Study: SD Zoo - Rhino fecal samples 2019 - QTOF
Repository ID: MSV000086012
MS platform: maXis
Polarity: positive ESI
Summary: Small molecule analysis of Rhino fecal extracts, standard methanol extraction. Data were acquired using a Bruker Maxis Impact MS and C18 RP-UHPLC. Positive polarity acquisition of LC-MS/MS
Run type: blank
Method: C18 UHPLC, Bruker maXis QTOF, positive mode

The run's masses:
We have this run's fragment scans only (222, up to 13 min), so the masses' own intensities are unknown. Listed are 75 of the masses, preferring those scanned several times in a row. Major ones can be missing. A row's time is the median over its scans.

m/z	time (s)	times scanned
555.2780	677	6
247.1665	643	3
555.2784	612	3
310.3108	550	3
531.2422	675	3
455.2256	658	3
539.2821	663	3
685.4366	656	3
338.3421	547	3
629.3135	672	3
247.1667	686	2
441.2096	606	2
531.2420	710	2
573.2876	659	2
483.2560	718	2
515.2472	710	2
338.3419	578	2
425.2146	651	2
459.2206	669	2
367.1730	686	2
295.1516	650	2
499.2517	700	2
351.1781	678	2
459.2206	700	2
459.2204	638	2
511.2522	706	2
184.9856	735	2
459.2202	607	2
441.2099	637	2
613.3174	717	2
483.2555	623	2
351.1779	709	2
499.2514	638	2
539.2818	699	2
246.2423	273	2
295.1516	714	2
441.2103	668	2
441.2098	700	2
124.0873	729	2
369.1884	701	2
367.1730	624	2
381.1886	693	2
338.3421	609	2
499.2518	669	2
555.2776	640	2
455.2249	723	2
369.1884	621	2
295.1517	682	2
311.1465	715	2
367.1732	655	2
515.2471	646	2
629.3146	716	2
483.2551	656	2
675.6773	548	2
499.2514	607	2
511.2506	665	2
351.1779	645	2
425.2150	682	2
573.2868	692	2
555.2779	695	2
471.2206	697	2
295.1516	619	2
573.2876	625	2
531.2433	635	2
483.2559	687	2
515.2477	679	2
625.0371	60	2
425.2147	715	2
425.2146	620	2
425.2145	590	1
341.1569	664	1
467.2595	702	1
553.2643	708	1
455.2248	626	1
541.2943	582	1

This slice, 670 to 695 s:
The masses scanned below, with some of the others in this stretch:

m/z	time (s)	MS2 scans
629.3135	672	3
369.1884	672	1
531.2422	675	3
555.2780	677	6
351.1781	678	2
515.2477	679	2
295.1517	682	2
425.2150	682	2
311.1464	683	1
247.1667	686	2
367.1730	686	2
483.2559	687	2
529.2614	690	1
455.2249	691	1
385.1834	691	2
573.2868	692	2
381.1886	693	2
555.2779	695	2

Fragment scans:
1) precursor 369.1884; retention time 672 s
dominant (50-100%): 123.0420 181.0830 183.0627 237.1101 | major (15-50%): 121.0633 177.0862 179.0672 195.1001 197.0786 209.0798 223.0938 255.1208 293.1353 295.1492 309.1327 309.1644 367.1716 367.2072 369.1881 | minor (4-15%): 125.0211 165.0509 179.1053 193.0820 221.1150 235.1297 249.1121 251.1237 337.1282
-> Tentative composition C19H29O7+. This scan alone may not settle the call. Some main peaks are unassigned, so the spectrum may be mixed.

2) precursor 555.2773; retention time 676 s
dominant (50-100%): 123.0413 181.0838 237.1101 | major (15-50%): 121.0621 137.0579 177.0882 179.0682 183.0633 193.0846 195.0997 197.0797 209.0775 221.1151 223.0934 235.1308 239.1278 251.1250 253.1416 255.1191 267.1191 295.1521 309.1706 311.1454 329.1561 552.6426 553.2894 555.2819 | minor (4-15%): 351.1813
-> Formula candidates: C26H44NaO11+, score 0.12.

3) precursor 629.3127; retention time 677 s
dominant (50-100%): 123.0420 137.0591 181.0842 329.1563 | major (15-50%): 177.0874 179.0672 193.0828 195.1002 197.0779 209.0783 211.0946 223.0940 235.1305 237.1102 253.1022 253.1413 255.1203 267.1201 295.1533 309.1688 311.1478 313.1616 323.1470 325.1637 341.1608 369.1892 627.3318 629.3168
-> Formula candidates: C29H50NaO13+, score 0.10.

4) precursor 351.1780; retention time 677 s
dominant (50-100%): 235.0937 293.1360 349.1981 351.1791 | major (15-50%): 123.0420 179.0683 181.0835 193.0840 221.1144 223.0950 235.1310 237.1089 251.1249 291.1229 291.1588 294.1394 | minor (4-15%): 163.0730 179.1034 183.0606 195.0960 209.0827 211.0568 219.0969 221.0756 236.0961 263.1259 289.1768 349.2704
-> Ion C17H28NaO6+, likely [M+Na]+ of C17H28O6; structure open. (p = 0.81).
Fragment ions:
  m/z 351.1791 C17H28NaO6+ precursor
  m/z 293.1360 C14H22NaO5+
  m/z 291.1229 C14H20NaO5+
  m/z 289.1768 C16H26NaO3+
  m/z 251.1249 C12H20NaO4+
  m/z 235.0937 C11H16NaO4+
  m/z 221.1144 C11H18NaO3+
  m/z 211.0568 C8H12NaO5+

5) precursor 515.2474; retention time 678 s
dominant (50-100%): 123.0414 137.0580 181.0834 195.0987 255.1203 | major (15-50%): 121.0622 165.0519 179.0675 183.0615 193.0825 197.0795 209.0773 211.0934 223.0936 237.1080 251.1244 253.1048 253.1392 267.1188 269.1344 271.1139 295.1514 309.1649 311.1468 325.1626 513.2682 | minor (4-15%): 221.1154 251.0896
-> Tentative composition C21H35N6O9+. The call may need more than this one scan. (p = 0.60).
Fragment ions:
  m/z 221.1154 C9H13N6O+

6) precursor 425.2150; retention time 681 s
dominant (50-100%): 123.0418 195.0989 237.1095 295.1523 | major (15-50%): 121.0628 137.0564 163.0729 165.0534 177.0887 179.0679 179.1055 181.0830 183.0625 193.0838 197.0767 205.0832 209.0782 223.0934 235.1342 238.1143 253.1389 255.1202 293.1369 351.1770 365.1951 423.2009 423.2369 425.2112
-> Ion C20H34NaO8+, likely [M+Na]+ of C20H34O8; structure open. (p = 0.89).
Fragment ions:
  m/z 425.2112 C20H34NaO8+ precursor
  m/z 351.1770 C17H28NaO6+
  m/z 293.1369 C14H22NaO5+
  m/z 205.0832 C10H14NaO3+

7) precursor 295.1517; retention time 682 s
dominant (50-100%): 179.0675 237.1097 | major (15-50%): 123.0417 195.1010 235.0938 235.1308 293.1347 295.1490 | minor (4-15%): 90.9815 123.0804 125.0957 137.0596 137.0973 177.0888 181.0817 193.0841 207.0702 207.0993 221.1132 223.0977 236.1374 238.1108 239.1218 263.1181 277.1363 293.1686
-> Tentative composition C14H24NaO5+. (p = 0.80).
Candidates for C14H24O5 [M+Na]+, with the chance of each:
  1,2-bis[(4S)-2,2-dimethyl-1,3-dioxolan-4-yl]but-3-en-2-ol, C=CC(O)(CC1COC(C)(C)O1)C1COC(C)(C)O1 (0.16)
  something else (0.84)
Fragment ions:
  m/z 235.0938 C11H16NaO4+
  m/z 207.0993 C10H16NaO3+
  m/z 137.0973 C9H13O+
  m/z 125.0957 C8H13O+
  m/z 123.0804 C8H11O+

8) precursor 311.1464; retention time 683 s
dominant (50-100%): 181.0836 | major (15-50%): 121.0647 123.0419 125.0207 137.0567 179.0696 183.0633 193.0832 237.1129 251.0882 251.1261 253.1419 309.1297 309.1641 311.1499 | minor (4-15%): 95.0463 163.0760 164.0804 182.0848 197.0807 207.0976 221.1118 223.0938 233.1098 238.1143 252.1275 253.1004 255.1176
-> Tentative composition C14H24NaO6+. The call may need more than this one scan. (p = 0.62).
Fragment ions:
  m/z 251.1261 C12H20NaO4+
  m/z 251.0882 C11H16NaO5+
  m/z 125.0207 C4H6NaO3+
  m/z 95.0463 C4H8NaO+

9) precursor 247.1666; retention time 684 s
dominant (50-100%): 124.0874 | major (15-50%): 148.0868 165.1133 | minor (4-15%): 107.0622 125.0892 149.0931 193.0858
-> Tentative composition C12H19N6+. (p = 0.74).
Fragment ions:
  m/z 165.1133 C8H13N4+
  m/z 148.0868 C8H10N3+
  m/z 124.0874 C6H10N3+

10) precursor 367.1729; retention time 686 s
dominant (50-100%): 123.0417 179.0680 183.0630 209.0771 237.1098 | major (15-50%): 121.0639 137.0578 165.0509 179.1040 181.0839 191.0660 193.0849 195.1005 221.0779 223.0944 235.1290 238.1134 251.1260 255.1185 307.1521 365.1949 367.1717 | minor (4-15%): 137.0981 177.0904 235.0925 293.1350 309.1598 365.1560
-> Tentative composition C19H23N6S+. This scan alone may not settle the call. Some main peaks are unassigned, so the spectrum may be mixed.

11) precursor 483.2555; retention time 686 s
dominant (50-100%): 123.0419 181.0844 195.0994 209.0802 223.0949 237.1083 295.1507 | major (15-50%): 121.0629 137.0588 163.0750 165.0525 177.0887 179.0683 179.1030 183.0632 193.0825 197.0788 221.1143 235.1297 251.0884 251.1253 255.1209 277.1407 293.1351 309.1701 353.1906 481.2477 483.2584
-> Formula candidates: C23H40NaO9+, score 0.10.

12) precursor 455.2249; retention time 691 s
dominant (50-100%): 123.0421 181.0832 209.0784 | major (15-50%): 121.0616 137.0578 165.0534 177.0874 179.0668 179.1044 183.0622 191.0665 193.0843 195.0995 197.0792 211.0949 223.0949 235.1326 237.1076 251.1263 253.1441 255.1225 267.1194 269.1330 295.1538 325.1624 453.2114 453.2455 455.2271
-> Ion C21H36NaO9+, likely [M+Na]+ of C21H36O9; structure open. This scan alone may not settle the call. (p = 0.75).
Fragment ions:
  m/z 455.2271 C21H36NaO9+ precursor
  m/z 191.0665 C9H12NaO3+

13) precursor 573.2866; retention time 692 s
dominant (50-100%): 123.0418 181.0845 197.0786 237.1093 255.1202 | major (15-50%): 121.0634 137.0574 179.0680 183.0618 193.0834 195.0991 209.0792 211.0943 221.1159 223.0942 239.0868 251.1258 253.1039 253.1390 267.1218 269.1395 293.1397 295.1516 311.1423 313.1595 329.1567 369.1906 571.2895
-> Formula candidates: C26H46NaO12+, score 0.10.

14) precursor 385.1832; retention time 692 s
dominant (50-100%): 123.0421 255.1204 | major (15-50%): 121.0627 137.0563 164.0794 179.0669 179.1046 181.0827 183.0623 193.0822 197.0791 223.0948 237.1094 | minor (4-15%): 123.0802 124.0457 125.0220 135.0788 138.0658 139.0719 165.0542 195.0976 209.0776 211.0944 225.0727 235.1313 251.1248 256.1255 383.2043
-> Tentative composition C17H30NaO8+. (p = 0.60).
Fragment ions:
  m/z 251.1248 C12H20NaO4+
  m/z 225.0727 C9H14NaO5+
  m/z 139.0719 C6H12NaO2+
  m/z 135.0788 C7H12NaO+
  m/z 125.0220 C4H6NaO3+
  m/z 123.0802 C8H11O+

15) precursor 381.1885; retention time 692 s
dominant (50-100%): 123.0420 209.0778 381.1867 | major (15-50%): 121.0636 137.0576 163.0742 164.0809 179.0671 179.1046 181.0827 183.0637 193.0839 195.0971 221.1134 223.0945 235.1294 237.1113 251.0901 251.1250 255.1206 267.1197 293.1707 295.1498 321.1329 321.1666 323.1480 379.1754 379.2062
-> Ion C18H30NaO7+, likely [M+Na]+ of C18H30O7; structure open. This scan alone may not settle the call. (p = 0.89).
Fragment ions:
  m/z 381.1867 C18H30NaO7+ precursor
  m/z 321.1666 C16H26NaO5+
  m/z 321.1329 C15H22NaO6+
  m/z 293.1707 C15H26NaO4+
  m/z 251.1250 C12H20NaO4+
  m/z 251.0901 C11H16NaO5+
  m/z 221.1134 C11H18NaO3+

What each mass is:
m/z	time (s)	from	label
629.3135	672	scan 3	no label
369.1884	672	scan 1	tentatively C19H29O7+ (the spectrum may be mixed)
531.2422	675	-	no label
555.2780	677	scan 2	no label
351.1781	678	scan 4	probably C17H28O6 [M+Na]+
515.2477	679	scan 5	tentatively C21H35N6O9+
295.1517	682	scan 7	tentatively C14H24NaO5+
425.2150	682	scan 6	probably C20H34O8 [M+Na]+
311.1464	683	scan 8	tentatively C14H24NaO6+
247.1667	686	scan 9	tentatively C12H19N6+
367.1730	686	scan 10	tentatively C19H23N6S+ (the spectrum may be mixed)
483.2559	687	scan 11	no label
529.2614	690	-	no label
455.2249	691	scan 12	probably C21H36O9 [M+Na]+
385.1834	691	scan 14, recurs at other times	tentatively C17H30NaO8+ (perhaps background, or a peak's tail)
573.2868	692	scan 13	no label
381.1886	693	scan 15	probably C18H30O7 [M+Na]+
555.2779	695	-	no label